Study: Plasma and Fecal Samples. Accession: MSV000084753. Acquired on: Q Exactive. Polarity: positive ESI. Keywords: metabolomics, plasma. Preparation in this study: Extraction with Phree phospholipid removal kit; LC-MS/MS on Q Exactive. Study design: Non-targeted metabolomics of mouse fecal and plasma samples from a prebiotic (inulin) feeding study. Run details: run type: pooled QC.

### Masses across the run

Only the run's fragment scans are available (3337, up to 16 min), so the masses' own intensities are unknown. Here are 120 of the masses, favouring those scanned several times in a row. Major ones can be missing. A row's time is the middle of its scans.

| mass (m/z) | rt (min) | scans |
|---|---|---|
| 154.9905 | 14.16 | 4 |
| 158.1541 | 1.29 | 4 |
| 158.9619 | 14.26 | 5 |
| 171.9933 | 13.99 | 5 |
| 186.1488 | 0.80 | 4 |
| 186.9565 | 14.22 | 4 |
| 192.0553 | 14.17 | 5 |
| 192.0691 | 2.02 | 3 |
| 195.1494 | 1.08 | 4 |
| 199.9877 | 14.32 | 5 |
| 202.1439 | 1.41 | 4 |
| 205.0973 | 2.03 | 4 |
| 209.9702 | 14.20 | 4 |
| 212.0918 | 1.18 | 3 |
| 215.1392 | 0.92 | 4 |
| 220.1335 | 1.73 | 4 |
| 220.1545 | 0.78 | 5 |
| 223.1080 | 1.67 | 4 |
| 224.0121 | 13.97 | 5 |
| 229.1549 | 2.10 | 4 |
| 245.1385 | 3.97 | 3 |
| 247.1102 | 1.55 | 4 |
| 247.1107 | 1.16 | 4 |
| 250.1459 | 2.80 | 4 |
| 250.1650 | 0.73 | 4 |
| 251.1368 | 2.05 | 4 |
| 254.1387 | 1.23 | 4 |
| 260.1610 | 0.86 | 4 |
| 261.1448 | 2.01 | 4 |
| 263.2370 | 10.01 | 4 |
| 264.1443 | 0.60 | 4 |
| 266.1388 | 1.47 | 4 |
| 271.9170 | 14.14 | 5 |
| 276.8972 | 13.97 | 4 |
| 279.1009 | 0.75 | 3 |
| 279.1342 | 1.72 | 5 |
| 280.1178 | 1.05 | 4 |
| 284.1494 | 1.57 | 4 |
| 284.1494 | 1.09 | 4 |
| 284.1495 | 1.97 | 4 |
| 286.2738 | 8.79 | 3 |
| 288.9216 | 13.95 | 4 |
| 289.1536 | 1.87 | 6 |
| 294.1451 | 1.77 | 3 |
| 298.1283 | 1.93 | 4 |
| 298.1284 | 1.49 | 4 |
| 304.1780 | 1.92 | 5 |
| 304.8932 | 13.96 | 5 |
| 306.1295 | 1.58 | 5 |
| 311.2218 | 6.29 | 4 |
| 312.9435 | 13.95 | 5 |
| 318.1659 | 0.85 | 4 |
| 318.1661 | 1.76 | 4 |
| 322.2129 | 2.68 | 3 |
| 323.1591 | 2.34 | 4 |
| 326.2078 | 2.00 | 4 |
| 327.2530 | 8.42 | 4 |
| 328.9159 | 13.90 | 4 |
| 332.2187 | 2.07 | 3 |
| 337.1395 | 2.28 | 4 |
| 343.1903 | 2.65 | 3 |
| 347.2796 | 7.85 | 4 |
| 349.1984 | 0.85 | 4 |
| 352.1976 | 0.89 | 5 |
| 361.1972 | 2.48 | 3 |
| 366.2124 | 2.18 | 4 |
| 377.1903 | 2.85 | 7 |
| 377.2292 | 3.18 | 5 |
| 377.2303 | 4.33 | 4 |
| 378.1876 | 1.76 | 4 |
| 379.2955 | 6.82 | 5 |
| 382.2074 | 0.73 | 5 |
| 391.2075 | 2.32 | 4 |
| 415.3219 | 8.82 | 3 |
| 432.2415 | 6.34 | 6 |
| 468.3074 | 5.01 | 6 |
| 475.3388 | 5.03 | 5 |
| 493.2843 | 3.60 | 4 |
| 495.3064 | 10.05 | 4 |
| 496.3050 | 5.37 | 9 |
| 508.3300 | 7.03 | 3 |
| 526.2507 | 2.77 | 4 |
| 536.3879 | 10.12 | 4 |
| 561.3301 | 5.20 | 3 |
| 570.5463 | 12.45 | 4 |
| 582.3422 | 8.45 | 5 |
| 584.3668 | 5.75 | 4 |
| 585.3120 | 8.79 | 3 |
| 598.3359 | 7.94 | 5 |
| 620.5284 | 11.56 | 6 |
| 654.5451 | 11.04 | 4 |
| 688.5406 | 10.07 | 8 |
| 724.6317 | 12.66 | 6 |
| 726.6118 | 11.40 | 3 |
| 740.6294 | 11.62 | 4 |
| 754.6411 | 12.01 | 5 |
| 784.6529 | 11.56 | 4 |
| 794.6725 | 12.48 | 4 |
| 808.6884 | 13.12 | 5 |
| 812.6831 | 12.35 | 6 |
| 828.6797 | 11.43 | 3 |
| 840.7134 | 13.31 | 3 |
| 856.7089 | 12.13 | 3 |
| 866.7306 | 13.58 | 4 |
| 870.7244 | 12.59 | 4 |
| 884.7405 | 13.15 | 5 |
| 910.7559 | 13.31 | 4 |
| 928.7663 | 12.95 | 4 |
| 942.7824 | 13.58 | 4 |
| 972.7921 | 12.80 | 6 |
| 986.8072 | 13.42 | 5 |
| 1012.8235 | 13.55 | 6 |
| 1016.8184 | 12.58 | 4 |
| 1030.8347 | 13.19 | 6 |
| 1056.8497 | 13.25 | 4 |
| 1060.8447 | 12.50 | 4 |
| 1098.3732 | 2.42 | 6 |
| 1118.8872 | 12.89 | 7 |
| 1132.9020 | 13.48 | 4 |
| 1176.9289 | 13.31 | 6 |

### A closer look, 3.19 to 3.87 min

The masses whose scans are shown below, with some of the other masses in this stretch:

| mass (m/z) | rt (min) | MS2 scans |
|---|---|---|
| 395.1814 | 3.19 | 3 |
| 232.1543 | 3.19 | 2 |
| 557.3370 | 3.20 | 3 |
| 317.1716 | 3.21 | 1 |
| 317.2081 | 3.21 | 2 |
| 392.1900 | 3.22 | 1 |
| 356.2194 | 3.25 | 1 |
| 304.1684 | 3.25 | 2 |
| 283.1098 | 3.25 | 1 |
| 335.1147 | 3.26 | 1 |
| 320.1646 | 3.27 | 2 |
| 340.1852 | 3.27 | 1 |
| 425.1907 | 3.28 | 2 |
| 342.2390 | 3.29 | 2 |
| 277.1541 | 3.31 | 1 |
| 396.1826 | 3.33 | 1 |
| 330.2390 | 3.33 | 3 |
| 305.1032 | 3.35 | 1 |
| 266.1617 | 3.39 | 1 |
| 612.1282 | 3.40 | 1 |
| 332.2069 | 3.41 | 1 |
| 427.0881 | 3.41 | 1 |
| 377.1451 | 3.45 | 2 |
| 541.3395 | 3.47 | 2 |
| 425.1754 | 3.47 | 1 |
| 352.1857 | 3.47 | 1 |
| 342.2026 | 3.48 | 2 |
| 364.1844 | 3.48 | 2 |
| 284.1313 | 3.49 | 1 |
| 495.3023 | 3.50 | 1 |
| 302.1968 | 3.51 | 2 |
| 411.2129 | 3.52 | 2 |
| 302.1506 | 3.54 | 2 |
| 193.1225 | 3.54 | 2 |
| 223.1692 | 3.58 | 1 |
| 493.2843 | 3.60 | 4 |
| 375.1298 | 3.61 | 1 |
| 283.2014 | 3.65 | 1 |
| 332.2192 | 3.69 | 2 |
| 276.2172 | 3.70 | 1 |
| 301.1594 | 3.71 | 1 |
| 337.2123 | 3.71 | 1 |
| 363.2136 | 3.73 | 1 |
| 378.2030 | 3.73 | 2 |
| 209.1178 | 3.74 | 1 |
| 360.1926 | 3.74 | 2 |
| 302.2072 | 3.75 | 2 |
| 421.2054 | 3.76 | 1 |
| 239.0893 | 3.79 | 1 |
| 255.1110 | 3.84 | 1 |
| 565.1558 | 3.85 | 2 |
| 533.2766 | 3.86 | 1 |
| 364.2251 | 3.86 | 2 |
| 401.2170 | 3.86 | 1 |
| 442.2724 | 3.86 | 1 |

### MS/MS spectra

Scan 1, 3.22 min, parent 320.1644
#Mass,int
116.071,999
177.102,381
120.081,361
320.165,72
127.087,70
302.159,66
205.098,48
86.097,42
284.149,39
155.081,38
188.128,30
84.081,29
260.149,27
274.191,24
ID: Ion C13H26N3O4S+, likely [M+H]+ of C13H25N3O4S; structure open. Likely class: Carboxylic acids and derivatives. A better scan would help confirm this.
Fragment ions:
86.097: C5H12N+
116.071: C5H10NO2+
120.081: C8H10N+
127.087: C6H11N2O+
177.102: C10H13N2O+
205.098: C11H13N2O2+
320.165: precursor
Chance of each structure for C13H25N3O4S [M+H]+:
Gly-Met-Leu, CSCCC(NC(=O)CN)C(=O)NC(CC(C)C)C(=O)O: 0.06
Gly-Met-Ile, CCC(C)C(NC(=O)C(CCSC)NC(=O)CN)C(=O)O: 0.04
none of these: 0.90

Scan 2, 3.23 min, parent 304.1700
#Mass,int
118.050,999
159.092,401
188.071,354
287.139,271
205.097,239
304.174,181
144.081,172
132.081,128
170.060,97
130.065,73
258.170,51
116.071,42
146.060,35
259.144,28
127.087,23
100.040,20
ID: By mass alone: 144.081 C10H10N+, 132.081 C9H10N+, 130.065 C9H8N+, 118.050 C4H8NO3+.

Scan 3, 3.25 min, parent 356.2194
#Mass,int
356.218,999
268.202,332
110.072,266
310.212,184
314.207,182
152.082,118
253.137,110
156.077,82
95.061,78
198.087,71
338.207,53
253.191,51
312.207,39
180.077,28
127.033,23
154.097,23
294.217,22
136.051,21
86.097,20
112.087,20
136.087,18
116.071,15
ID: Tentative composition C17H30N3O5+.
Fragment ions:
86.097: C5H12N+
95.061: C5H7N2+
110.072: C5H8N3+
112.087: C5H10N3+
116.071: C5H10NO2+
136.051: C6H6N3O+
136.087: C7H10N3+
152.082: C7H10N3O+
154.097: C7H12N3O+
156.077: C6H10N3O2+
180.077: C8H10N3O2+
198.087: C8H12N3O3+
253.191: C14H25N2O2+
268.202: C14H26N3O2+ (loss of C3H4O3)
294.217: C16H28N3O2+ (loss of CH2O3)
310.212: C16H28N3O3+ (loss of CH2O2)
314.207: C15H28N3O4+ (loss of C2H2O)
338.207: C17H28N3O4+ (loss of H2O)
356.218: precursor
Chance of each structure for C17H29N3O5 [M+H]+:
N(alpha)-acetyl-N(tele)-(1,4-dihydroxynonan-3-yl)-histidine, CCCCCC(O)C(CCO)n1cnc(CC(NC(C)=O)C(=O)O)c1: 0.41
none of these: 0.59

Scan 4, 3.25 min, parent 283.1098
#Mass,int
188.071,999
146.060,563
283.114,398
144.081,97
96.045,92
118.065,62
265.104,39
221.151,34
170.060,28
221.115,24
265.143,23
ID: Tentative formulas, best first: C13H19N2O3S+ 0.11. By mass alone: 144.081 C10H10N+, 118.065 C8H8N+, 96.045 C5H6NO+.

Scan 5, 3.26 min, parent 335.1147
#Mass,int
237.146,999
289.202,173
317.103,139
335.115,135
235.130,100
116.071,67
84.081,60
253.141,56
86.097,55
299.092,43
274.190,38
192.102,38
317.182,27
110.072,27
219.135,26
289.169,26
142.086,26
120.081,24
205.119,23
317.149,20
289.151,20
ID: By mass alone: 116.071 C5H10NO2+, 86.097 C5H12N+, 84.081 C5H10N+.

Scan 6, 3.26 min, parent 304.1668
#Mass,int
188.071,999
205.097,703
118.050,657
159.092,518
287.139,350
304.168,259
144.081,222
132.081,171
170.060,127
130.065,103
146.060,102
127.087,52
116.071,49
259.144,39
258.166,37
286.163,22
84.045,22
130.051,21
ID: [M+H]+ of C16H21N3O3; probably Val-trp, CC(C)C(N)C(=O)NC(Cc1c[nH]c2ccccc12)C(=O)O or a near isomer. Likely class: Carboxylic acids and derivatives.
Fragment ions:
116.071: C5H10NO2+
118.050: C4H8NO3+
127.087: C6H11N2O+
130.065: C9H8N+
132.081: C9H10N+
144.081: C10H10N+
146.060: C9H8NO+
159.092: C10H11N2+
170.060: C11H8NO+
188.071: C11H10NO2+
205.097: C11H13N2O2+ (loss of C5H9NO)
287.139: C16H19N2O3+ (loss of NH3)
304.168: precursor
Chance of each structure for C16H21N3O3 [M+H]+:
Val-trp, CC(C)C(N)C(=O)NC(Cc1c[nH]c2ccccc12)C(=O)O: 0.25
tryptophylvaline, CC(C)C(NC(=O)C(N)Cc1c[nH]c2ccccc12)C(=O)O: 0.09
none of these: 0.66

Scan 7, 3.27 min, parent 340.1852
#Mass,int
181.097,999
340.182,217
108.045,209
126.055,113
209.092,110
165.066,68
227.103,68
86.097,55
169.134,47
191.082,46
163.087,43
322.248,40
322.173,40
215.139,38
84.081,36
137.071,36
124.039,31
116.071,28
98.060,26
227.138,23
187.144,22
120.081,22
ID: Ion C16H26N3O5+, likely [M+H]+ of C16H25N3O5; structure open.
Fragment ions:
86.097: C5H12N+
108.045: C6H6NO+
126.055: C6H8NO2+
163.087: C9H11N2O+
165.066: C8H9N2O2+
169.134: C9H17N2O+
181.097: C9H13N2O2+
191.082: C10H11N2O2+
209.092: C10H13N2O3+
227.103: C10H15N2O4+

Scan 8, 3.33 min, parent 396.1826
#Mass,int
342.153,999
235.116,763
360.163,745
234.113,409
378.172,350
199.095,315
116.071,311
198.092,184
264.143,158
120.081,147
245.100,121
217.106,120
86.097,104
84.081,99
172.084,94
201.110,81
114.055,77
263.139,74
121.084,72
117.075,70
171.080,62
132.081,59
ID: Neutral losses: H2O to 378.172. By mass alone: 132.081 C9H10N+, 120.081 C8H10N+, 116.071 C5H10NO2+, 114.055 C5H8NO2+, 86.097 C5H12N+, 84.081 C5H10N+.

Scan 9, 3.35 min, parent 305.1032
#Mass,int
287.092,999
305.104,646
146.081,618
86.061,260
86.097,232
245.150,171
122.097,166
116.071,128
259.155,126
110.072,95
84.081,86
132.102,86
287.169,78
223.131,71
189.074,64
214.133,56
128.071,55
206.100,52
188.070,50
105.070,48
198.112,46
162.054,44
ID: Neutral losses: H2O to 287.092. By mass alone: 132.102 C6H14NO2+, 128.071 C6H10NO2+, 122.097 C8H12N+, 116.071 C5H10NO2+, 110.072 C5H8N3+, 86.097 C5H12N+, 86.061 C4H8NO+, 84.081 C5H10N+.

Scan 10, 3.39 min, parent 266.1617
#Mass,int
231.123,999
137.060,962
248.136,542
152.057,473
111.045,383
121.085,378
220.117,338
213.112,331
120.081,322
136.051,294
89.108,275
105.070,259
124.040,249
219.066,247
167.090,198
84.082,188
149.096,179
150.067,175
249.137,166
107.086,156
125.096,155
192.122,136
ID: By mass alone: 120.081 C8H10N+, 107.086 C8H11+, 105.070 C8H9+, 89.108 C4H13N2+, 84.082 C5H10N+.

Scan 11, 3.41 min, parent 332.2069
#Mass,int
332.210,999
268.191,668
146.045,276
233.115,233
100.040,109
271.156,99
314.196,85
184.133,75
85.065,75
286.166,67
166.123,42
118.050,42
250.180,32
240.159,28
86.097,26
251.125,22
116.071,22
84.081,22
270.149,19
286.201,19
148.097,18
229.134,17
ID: Neutral losses: H2O to 314.196, C2H6O to 286.166, CH2O2 + H2O to 268.191. By mass alone: 166.123 C10H16NO+, 118.050 C4H8NO3+, 100.040 C4H6NO2+, 85.065 C5H9O+.

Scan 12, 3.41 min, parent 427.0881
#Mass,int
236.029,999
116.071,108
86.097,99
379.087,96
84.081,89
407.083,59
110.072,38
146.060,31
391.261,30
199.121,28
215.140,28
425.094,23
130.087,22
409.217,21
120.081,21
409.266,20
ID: By mass alone: 116.071 C5H10NO2+, 86.097 C5H12N+, 84.081 C5H10N+.

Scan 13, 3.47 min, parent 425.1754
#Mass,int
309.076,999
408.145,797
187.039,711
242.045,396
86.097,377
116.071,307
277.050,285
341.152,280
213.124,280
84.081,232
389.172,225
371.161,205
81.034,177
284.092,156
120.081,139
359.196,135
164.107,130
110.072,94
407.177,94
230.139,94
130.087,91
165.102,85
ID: By mass alone: 165.102 C9H13N2O+, 130.087 C6H12NO2+, 120.081 C8H10N+, 116.071 C5H10NO2+, 86.097 C5H12N+, 84.081 C5H10N+, 81.034 C5H5O+.

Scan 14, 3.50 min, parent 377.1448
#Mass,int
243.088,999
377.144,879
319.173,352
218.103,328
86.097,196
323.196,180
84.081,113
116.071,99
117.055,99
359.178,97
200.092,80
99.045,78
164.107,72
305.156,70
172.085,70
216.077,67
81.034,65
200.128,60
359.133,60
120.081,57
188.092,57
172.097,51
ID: By mass alone: 172.097 C8H14NO3+, 120.081 C8H10N+, 117.055 C5H9O3+, 116.071 C5H10NO2+, 99.045 C5H7O2+, 86.097 C5H12N+, 84.081 C5H10N+, 81.034 C5H5O+.

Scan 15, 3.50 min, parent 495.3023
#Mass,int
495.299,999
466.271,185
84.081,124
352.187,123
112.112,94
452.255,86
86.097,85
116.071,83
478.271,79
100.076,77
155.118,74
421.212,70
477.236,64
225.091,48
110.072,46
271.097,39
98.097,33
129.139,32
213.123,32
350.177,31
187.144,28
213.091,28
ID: By mass alone: 155.118 C8H15N2O+, 129.139 C7H17N2+, 116.071 C5H10NO2+, 112.112 C7H14N+, 100.076 C5H10NO+, 98.097 C6H12N+, 86.097 C5H12N+, 84.081 C5H10N+.

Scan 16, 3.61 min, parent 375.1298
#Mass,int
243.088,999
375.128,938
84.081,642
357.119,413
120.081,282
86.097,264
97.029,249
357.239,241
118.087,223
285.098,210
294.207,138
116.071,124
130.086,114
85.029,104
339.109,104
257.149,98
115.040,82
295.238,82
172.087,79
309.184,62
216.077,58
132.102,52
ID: Tentative formulas, best first: C17H19N4O6+ 0.78. Top candidate: [M+H]+ of C17H18N4O6. If C17H19N4O6+: assigned product ions: 357.119 C17H17N4O5+, 339.109 C17H15N4O4+, 285.098 C14H13N4O3+, 216.077 C11H10N3O2+, 172.087 C10H10N3+, 130.086 C6H12NO2+, 120.081 C8H10N+, 118.087 C5H12NO2+, 116.071 C5H10NO2+, 115.040 C5H7O3+, 97.029 C5H5O2+, 86.097 C5H12N+, 85.029 C4H5O2+, 84.081 C5H10N+. Neutral losses: H2O to 357.119, 2 H2O to 339.109, C5H8O4 to 243.088.

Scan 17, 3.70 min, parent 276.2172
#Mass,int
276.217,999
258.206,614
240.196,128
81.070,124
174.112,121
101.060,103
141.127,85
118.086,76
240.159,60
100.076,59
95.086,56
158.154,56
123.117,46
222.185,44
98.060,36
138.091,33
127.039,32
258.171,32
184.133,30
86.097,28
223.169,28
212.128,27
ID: Ion C14H30NO4+, likely [M+H]+ of C14H29NO4; structure open. A better scan would help confirm this.
Fragment ions:
81.070: C6H9+
86.097: C5H12N+
95.086: C7H11+
98.060: C5H8NO+
100.076: C5H10NO+
101.060: C5H9O2+
118.086: C5H12NO2+
123.117: C9H15+
127.039: C6H7O3+
138.091: C8H12NO+
141.127: C9H17O+
158.154: C9H20NO+
174.112: C8H16NO3+
222.185: C14H24NO+ (loss of 3 H2O)
223.169: C14H23O2+ (loss of 2 H2O + NH3)
240.196: C14H26NO2+ (loss of 2 H2O)
258.206: C14H28NO3+ (loss of H2O)
276.217: precursor

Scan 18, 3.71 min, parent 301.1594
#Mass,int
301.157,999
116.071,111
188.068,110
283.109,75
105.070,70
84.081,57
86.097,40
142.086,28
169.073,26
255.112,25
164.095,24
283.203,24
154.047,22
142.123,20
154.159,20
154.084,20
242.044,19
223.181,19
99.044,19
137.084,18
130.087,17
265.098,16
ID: By mass alone: 154.159 C10H20N+, 142.123 C8H16NO+, 142.086 C7H12NO2+, 130.087 C6H12NO2+, 116.071 C5H10NO2+, 105.070 C8H9+, 99.044 C5H7O2+, 86.097 C5H12N+, 84.081 C5H10N+.

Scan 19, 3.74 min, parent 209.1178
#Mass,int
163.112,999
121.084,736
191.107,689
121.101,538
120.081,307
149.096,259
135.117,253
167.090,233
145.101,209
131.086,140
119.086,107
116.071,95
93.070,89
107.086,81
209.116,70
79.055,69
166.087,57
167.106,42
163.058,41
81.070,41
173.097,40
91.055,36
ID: Neutral losses: H2O to 191.107, CH2O2 to 163.112, C2H4O2 to 149.096, C2H2O3 to 135.117. By mass alone: 149.096 C10H13O+, 145.101 C11H13+, 135.117 C10H15+, 131.086 C10H11+, 121.101 C9H13+, 119.086 C9H11+, 107.086 C8H11+, 93.070 C7H9+, 79.055 C6H7+.

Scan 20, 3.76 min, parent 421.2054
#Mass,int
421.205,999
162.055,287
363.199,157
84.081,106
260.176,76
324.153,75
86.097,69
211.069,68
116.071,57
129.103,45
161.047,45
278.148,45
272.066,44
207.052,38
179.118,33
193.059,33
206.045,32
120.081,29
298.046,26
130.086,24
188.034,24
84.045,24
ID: Ion C18H30N4NaO6+, likely [M+Na]+ of C18H30N4O6; structure open. A better scan would help confirm this.
Fragment ions:
84.045: C4H6NO+
84.081: C5H10N+
86.097: C5H12N+
116.071: C5H10NO2+
120.081: C8H10N+
129.103: C6H13N2O+
130.086: C6H12NO2+
161.047: C9H7NO2+•
162.055: C9H8NO2+
179.118: C10H15N2O+
188.034: C10H6NO3+
193.059: C7H10N2NaO3+
206.045: C10H8NO4+
211.069: C7H12N2NaO4+
260.176: C15H22N3O+
278.148: C12H21N3NaO3+
324.153: C13H23N3NaO5+ (loss of C5H7NO)
421.205: precursor
Chance of each structure for C18H30N4O6 [M+Na]+:
CCC(C)C(NC(=O)C(CCC(N)=O)NC(C)=O)C(=O)N1CCCC1C(=O)O (in silico): 0.10
none of these: 0.90

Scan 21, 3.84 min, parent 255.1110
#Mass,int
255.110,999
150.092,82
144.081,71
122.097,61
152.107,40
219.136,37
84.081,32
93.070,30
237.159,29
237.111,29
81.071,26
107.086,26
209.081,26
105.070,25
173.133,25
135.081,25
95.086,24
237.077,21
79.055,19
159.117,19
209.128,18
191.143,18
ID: Tentative composition C13H16N2NaO2+. Another ion of the same compound would help confirm this.
Fragment ions:
79.055: C6H7+
81.071: C6H9+
84.081: C5H10N+
93.070: C7H9+
95.086: C7H11+
105.070: C8H9+
107.086: C8H11+
122.097: C8H12N+
135.081: C9H11O+
144.081: C10H10N+
150.092: C9H12NO+
152.107: C9H14NO+
159.117: C12H15+ (loss of CHN2NaO2)
209.081: C12H12NNaO+•
255.110: precursor

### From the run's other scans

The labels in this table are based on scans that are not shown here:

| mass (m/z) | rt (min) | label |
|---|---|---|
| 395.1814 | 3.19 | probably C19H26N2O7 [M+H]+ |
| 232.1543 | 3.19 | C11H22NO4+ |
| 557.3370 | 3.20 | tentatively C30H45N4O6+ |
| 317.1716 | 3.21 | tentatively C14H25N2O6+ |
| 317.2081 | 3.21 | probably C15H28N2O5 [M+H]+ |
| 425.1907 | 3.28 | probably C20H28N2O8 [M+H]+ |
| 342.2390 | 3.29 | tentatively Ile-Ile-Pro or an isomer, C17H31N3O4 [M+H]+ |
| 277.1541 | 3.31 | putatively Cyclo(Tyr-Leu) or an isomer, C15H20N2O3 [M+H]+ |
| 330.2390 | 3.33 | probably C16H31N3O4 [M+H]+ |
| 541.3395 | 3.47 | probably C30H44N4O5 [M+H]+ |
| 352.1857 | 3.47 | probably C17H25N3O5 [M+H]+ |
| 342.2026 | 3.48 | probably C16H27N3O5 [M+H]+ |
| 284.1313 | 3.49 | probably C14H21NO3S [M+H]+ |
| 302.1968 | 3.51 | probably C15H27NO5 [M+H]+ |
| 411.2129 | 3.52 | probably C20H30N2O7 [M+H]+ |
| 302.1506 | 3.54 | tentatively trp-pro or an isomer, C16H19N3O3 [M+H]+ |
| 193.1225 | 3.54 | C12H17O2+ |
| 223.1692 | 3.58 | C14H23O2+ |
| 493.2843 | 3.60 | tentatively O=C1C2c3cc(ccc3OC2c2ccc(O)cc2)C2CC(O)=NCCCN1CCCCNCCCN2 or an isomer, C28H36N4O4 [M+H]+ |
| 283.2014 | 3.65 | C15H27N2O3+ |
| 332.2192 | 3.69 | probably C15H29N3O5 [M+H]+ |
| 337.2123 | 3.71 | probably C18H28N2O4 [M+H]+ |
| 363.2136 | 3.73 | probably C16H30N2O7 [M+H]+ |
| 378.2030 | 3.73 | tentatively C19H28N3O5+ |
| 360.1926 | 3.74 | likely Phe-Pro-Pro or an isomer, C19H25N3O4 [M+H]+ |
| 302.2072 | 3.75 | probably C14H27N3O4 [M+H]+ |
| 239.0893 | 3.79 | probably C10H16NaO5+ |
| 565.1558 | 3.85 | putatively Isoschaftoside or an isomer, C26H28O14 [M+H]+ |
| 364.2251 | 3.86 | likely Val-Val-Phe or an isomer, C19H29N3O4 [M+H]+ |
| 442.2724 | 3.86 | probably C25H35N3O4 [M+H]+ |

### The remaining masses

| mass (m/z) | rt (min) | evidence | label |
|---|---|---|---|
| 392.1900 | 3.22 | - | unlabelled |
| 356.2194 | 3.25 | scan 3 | tentatively C17H30N3O5+ |
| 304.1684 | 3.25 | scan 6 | likely Val-trp or an isomer, C16H21N3O3 [M+H]+ |
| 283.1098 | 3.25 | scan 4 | unlabelled |
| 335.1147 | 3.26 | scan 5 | unlabelled |
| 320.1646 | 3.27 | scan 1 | probably C13H25N3O4S [M+H]+ |
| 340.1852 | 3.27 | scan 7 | probably C16H25N3O5 [M+H]+ |
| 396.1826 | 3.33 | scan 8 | unlabelled |
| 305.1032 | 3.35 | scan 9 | unlabelled |
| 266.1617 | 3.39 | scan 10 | unlabelled |
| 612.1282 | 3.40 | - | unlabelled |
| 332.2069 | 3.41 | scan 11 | unlabelled |
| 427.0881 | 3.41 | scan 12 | unlabelled |
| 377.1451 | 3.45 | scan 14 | unlabelled |
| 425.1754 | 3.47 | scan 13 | unlabelled |
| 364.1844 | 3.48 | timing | probably [M+Na]+ of the molecule that gives 342.2026 (C16H27N3O5) |
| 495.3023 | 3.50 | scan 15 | unlabelled |
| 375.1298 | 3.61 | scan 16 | unlabelled |
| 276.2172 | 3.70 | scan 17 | probably C14H29NO4 [M+H]+ |
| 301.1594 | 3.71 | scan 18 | unlabelled |
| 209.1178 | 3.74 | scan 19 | unlabelled |
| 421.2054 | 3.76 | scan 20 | probably C18H30N4O6 [M+Na]+ |
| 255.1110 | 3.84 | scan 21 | tentatively C13H16N2NaO2+ |
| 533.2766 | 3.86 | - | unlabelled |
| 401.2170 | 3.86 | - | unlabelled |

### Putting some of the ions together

- At 3.48 min, 2 masses probably come from one molecule, C16H27N3O5: 342.2026 [M+H]+ and 364.1844 [M+Na]+.